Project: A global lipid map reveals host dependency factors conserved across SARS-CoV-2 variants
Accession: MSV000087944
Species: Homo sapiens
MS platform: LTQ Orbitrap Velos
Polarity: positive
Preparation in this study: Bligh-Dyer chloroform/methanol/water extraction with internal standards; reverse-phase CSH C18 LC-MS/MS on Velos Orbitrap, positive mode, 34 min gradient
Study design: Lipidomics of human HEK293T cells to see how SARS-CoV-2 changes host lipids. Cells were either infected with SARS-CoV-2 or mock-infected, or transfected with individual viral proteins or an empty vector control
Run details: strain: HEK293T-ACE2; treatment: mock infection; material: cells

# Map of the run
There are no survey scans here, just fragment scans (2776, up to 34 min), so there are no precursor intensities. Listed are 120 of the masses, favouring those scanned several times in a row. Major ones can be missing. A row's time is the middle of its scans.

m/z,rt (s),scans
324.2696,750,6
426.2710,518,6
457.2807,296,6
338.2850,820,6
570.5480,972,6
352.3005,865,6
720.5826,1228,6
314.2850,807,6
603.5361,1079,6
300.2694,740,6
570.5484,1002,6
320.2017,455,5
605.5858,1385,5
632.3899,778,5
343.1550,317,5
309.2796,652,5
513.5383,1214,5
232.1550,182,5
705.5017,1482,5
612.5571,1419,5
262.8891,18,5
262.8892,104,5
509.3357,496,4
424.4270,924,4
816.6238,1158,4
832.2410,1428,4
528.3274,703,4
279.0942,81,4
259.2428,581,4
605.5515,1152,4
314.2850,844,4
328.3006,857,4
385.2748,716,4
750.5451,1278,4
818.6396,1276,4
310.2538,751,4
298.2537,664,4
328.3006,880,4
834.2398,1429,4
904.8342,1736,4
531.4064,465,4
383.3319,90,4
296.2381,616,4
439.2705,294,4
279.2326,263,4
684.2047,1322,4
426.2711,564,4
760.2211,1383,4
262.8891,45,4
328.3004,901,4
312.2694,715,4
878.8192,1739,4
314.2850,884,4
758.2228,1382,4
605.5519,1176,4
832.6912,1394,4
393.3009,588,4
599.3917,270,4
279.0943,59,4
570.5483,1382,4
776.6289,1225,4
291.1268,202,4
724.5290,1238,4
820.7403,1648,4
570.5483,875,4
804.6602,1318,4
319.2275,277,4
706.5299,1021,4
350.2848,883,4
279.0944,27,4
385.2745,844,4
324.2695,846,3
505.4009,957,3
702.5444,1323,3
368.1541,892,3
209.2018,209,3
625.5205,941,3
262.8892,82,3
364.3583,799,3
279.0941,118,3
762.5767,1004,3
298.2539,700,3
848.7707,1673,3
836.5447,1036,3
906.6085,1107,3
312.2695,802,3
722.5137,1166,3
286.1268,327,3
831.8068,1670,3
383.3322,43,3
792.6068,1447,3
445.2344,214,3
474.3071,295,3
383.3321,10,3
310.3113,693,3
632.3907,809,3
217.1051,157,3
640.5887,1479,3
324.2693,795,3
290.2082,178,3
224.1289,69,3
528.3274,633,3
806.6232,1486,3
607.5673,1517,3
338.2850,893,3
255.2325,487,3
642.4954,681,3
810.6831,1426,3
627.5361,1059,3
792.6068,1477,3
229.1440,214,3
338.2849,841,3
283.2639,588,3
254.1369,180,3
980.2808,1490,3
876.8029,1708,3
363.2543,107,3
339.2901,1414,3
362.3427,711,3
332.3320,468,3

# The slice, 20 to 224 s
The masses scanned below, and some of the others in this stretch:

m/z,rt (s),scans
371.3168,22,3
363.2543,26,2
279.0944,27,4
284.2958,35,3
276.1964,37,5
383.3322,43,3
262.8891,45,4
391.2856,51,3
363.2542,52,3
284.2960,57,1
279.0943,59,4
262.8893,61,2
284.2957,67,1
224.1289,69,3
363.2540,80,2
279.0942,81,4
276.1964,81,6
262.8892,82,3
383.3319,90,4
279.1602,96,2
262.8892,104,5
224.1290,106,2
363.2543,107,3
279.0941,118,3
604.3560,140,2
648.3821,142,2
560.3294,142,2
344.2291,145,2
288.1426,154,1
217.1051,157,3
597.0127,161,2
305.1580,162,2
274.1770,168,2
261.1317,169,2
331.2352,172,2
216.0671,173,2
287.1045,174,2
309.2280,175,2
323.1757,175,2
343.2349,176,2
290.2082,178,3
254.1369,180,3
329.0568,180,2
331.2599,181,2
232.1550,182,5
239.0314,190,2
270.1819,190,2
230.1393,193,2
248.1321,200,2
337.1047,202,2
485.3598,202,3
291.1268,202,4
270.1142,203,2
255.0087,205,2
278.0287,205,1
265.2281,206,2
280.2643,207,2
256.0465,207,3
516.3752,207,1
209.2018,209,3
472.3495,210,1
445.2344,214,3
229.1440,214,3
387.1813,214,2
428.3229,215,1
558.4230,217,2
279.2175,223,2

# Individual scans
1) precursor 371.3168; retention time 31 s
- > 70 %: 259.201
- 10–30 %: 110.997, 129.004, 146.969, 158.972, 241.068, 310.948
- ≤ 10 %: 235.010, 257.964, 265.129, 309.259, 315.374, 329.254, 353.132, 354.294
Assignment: Tentative composition C22H43O4+. This scan alone may not settle the call. Much of the strong signal is not assigned to this ion.

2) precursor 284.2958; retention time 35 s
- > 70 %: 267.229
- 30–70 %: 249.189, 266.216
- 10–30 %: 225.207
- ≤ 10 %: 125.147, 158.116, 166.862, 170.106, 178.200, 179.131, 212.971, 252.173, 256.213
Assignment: Tentative composition C18H38NO+. This scan alone may not settle the call. Much of the strong signal is not assigned to this ion.

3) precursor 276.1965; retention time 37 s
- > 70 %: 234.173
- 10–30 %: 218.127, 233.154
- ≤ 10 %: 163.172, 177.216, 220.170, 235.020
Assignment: Tentative composition C17H26NO2+. This scan alone may not settle the call. Much of the strong signal is not assigned to this ion.

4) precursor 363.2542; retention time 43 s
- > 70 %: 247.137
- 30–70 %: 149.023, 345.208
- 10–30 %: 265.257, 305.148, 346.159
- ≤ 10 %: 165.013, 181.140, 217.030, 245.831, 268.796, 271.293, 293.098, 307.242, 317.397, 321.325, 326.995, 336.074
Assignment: Tentative composition C22H35O4+. This scan alone may not settle the call. Much of the strong signal is not assigned to this ion.

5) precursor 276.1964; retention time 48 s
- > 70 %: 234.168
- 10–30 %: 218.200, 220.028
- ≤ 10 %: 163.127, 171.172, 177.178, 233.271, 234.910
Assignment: Tentative composition C17H26NO2+. Much of the strong signal is not assigned to this ion.

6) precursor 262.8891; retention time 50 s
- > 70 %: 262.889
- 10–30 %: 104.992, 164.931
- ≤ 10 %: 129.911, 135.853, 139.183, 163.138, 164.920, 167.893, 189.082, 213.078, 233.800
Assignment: Reads as inorganic or metal-containing ion. This scan alone may not settle the call.

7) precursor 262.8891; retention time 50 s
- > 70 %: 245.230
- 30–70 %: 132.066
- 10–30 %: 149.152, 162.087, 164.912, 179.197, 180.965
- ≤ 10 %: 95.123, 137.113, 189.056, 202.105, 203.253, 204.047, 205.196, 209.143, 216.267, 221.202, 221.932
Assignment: Reads as inorganic or metal-containing ion. This scan alone may not settle the call.

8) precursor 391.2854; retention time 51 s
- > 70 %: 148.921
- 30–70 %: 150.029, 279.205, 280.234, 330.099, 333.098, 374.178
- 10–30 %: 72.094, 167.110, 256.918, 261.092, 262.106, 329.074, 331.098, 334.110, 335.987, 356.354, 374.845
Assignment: Tentative composition C24H39O4+. This scan alone may not settle the call. Much of the strong signal is not assigned to this ion.

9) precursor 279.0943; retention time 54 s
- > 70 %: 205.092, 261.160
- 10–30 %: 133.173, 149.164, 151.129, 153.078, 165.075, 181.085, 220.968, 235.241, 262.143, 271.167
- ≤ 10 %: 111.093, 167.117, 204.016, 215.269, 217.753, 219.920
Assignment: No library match. No formula scored well. Low-mass fragments fit 111.093 C6H11N2+.

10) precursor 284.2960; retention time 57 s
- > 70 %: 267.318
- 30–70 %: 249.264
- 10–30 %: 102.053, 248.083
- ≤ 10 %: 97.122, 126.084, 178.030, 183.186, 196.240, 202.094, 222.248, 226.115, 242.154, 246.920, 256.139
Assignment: Tentative composition C18H38NO+. This scan alone may not settle the call. Much of the strong signal is not assigned to this ion.

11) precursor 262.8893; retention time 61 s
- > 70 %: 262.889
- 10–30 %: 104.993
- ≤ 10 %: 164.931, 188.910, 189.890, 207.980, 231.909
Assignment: Reads as inorganic or metal-containing ion.

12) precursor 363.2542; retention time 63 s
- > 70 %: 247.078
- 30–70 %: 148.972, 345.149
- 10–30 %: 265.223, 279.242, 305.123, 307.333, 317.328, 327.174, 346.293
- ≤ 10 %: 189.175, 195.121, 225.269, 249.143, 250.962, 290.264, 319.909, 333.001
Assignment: Composition C22H35O4+; not identified further. This scan alone may not settle the call. Much of the strong signal is not assigned to this ion.

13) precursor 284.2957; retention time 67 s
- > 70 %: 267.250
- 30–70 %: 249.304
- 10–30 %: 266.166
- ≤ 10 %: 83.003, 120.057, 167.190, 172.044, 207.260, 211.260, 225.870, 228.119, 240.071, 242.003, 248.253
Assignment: Tentative composition C18H38NO+. Much of the strong signal is not assigned to this ion.

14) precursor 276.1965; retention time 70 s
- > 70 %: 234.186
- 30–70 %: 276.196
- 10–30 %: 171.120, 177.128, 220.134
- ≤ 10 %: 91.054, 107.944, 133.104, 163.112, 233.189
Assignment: Tentative composition C17H26NO2+. This scan alone may not settle the call.
Fragment ions: 276.196 C17H26NO2+ (precursor) | 234.186 C15H24NO+ (loss of C2H2O) | 220.134 C13H18NO2+ (loss of C4H8) | 177.128 C12H17O+ (loss of C5H9NO) | 163.112 C11H15O+ | 91.054 C7H7+

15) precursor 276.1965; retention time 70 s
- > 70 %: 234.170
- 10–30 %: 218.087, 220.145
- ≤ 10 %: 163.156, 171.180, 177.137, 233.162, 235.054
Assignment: Tentative composition C17H26NO2+. This scan alone may not settle the call. Much of the strong signal is not assigned to this ion.

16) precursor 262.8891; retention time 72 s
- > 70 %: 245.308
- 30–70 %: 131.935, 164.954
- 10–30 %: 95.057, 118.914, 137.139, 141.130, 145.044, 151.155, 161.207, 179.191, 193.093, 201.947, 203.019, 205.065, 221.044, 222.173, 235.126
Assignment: Reads as inorganic or metal-containing ion. This scan alone may not settle the call.

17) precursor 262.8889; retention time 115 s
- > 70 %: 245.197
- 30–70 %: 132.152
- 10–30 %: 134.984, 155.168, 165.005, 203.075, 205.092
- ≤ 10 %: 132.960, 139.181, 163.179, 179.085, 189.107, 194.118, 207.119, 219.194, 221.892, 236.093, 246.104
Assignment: Reads as inorganic or metal-containing ion. This scan alone may not settle the call.

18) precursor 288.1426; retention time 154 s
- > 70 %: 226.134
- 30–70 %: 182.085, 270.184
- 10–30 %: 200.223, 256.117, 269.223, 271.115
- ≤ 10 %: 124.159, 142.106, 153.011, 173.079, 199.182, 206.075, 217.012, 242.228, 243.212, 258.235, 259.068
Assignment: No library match. No formula scored well. Neutral losses: NH3 to 271.115, CH4O to 256.117.

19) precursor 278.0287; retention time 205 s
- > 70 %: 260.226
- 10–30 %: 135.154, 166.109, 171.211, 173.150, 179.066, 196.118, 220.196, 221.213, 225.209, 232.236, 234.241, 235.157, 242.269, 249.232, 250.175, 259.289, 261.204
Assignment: Composition C11H13NNaO2S2+; not identified further. Another ion of the same compound would help confirm this. Much of the strong signal is not assigned to this ion.

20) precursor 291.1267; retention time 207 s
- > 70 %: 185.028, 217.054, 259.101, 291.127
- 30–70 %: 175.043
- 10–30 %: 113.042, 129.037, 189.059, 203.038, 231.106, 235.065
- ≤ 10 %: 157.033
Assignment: Tentative composition C13H23O5S+.
Fragment ions: 291.127 C13H23O5S+ (precursor) | 259.101 C12H19O4S+ (loss of CH4O) | 235.065 C9H15O5S+ (loss of C4H8) | 231.106 C11H19O3S+ (loss of C2H4O2) | 217.054 C9H13O4S+ (loss of C4H10O) | 203.038 C8H11O4S+ (loss of C5H12O) | 189.059 C8H13O3S+ | 175.043 C7H11O3S+ | 157.033 C7H9O2S+ | 129.037 C6H9OS+ | 113.042 C6H9S+

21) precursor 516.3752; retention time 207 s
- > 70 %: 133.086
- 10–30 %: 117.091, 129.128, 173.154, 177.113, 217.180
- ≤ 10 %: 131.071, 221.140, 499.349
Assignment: [M+NH4]+ of C24H50O10; best candidate, uncertain: CCCCCCOCCOCCOCCOCCOCCOCCOCCOCCOCCO. Likely class: Organooxygen compounds.
Fragment ions: 499.349 C24H51O10+ (loss of NH3) | 221.140 C10H21O5+ | 217.180 C12H25O3+ | 177.113 C8H17O4+ | 173.154 C10H21O2+ | 133.086 C6H13O3+ | 129.128 C8H17O+ | 117.091 C6H13O2+
Possible structures for C24H50O10 [M+NH4]+ (probability): CCCCCCOCCOCCOCCOCCOCCOCCOCCOCCOCCO (0.62) | CCC(C)CCOCCOCCOCCOCCOCCOCCOCCOCCOCCO (in silico) (0.03) | something else (0.35)

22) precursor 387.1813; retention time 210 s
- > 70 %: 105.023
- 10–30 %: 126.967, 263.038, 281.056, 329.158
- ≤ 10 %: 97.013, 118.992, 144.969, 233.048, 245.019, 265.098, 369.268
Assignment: Tentative composition C22H27O6+. Another ion of the same compound would help confirm this. Much of the strong signal is not assigned to this ion.

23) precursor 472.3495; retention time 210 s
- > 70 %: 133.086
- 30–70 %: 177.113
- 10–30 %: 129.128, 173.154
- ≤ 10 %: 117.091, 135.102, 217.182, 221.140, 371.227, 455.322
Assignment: [M+NH4]+ of C22H46O9; best candidate, uncertain: CCCCCCOCCOCCOCCOCCOCCOCCOCCOCCO.
Fragment ions: 455.322 C22H47O9+ (loss of NH3) | 221.140 C10H21O5+ | 177.113 C8H17O4+ | 173.154 C10H21O2+ | 133.086 C6H13O3+ | 129.128 C8H17O+ | 117.091 C6H13O2+
Possible structures for C22H46O9 [M+NH4]+ (probability): CCCCCCOCCOCCOCCOCCOCCOCCOCCOCCO (0.66) | CCC(C)CCOCCOCCOCCOCCOCCOCCOCCOCCO (0.08) | something else (0.26)

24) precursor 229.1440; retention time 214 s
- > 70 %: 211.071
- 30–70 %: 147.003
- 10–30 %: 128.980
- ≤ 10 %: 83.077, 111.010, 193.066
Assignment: Composition C12H21O4+; not identified further. This scan alone may not settle the call. Much of the strong signal is not assigned to this ion.

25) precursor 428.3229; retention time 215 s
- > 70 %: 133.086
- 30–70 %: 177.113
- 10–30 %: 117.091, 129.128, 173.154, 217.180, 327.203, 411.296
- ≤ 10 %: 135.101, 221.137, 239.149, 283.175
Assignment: [M+NH4]+ of C20H42O8; best candidate, uncertain: CCCCCCOCCOCCOCCOCCOCCOCCOCCO.
Fragment ions: 411.296 C20H43O8+ (loss of NH3) | 327.203 C14H31O8+ | 283.175 C12H27O7+ | 217.180 C12H25O3+ | 177.113 C8H17O4+ | 173.154 C10H21O2+ | 133.086 C6H13O3+ | 129.128 C8H17O+ | 117.091 C6H13O2+
Possible structures for C20H42O8 [M+NH4]+ (probability): CCCCCCOCCOCCOCCOCCOCCOCCOCCO (0.51) | CCC(C)CCOCCOCCOCCOCCOCCOCCOCCO (0.10) | CC(C)(C)CCOCCOCCOCCOCCOCCOCCOCCO (0.06) | CCCC(C)COCCOCCOCCOCCOCCOCCOCCO (0.03) | something else (0.30)

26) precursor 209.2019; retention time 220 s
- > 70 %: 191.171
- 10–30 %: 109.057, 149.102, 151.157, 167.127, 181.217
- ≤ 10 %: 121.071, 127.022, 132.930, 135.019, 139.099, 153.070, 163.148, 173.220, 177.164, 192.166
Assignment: Tentative composition C13H25N2+. This scan alone may not settle the call. Much of the strong signal is not assigned to this ion.

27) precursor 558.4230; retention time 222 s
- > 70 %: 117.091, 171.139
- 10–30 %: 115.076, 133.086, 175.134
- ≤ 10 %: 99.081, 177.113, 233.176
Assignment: Tentatively PPG (9), CC(O)COC(C)COC(C)COC(C)COC(C)COC(C)COC(C)COC(C)COC(C)CO or a related isomer (C27H56O10, [M+NH4]+).
Fragment ions: 233.176 C12H25O4+ | 175.134 C9H19O3+ | 171.139 C10H19O2+ | 133.086 C6H13O3+ | 117.091 C6H13O2+ | 115.076 C6H11O2+ | 99.081 C6H11O+

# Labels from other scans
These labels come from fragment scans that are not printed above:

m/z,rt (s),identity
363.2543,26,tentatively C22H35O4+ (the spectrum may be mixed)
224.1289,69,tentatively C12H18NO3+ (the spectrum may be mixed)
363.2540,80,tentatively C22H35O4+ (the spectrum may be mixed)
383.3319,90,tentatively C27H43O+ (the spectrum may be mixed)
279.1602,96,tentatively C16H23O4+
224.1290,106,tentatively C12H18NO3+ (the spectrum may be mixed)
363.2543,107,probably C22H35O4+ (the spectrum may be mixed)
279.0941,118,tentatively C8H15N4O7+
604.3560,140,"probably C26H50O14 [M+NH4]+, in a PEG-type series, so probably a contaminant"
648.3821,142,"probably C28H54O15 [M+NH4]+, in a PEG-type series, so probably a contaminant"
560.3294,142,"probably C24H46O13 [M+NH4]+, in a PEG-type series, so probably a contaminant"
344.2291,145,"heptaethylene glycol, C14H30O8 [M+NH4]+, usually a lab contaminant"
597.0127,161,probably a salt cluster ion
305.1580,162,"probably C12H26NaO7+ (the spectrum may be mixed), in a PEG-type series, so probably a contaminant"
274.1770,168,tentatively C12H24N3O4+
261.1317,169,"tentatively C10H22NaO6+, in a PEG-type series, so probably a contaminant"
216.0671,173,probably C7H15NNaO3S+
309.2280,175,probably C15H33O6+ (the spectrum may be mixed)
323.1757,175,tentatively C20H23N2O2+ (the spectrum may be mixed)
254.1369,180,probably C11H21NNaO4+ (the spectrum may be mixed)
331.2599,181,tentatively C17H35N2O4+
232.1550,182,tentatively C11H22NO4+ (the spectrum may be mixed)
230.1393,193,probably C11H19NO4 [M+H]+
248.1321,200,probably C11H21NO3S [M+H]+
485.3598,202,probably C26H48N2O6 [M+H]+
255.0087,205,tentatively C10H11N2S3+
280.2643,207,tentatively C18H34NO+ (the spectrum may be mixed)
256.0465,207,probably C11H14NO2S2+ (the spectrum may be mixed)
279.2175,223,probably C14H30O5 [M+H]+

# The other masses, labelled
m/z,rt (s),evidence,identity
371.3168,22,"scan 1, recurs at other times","tentatively C22H43O4+ (the spectrum may be mixed) (perhaps background, or a peak's tail)"
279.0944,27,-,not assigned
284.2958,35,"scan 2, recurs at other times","tentatively C18H38NO+ (the spectrum may be mixed) (perhaps background, or a peak's tail)"
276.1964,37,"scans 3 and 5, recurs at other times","tentatively C17H26NO2+ (the spectrum may be mixed) (perhaps background, or a peak's tail)"
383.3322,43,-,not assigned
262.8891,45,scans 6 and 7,probably an inorganic or metal-containing ion
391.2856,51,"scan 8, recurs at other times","tentatively C24H39O4+ (the spectrum may be mixed) (perhaps background, or a peak's tail)"
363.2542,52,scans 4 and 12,tentatively C22H35O4+ (the spectrum may be mixed)
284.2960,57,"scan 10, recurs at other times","tentatively C18H38NO+ (the spectrum may be mixed) (perhaps background, or a peak's tail)"
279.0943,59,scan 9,not assigned
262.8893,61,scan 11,probably an inorganic or metal-containing ion
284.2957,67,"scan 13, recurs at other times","tentatively C18H38NO+ (the spectrum may be mixed) (perhaps background, or a peak's tail)"
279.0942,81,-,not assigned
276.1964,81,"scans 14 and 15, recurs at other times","tentatively C17H26NO2+ (perhaps background, or a peak's tail)"
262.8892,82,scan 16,probably an inorganic or metal-containing ion
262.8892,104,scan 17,probably an inorganic or metal-containing ion
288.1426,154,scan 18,not assigned
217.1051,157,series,"likely a PEG-type polymer or detergent, one of a series with steps of C2H4O"
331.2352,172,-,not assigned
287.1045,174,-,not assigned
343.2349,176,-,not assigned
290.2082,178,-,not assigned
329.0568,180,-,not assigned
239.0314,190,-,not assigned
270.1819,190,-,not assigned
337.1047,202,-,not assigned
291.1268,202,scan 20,tentatively C13H23O5S+
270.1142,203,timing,probably [M+Na]+ of the molecule that gives 248.1321 (C11H21NO3S)
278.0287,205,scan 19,probably C11H13NNaO2S2+ (the spectrum may be mixed)
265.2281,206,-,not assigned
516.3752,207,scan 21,"tentatively CCCCCCOCCOCCOCCOCCOCCOCCOCCOCCOCCO, C24H50O10 [M+NH4]+, usually a lab contaminant"
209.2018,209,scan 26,tentatively C13H25N2+ (the spectrum may be mixed)
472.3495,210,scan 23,"tentatively CCCCCCOCCOCCOCCOCCOCCOCCOCCOCCO, C22H46O9 [M+NH4]+, usually a lab contaminant"
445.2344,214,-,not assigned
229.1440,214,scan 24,probably C12H21O4+ (the spectrum may be mixed)
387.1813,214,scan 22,tentatively C22H27O6+ (the spectrum may be mixed)
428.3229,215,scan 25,"tentatively CCCCCCOCCOCCOCCOCCOCCOCCOCCO, C20H42O8 [M+NH4]+, usually a lab contaminant"
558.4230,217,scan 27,"tentatively PPG (9) or an isomer, C27H56O10 [M+NH4]+, usually a lab contaminant"

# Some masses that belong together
- At 200 s, 2 masses probably come from one molecule, C11H21NO3S: 248.1321 [M+H]+ and 270.1142 [M+Na]+.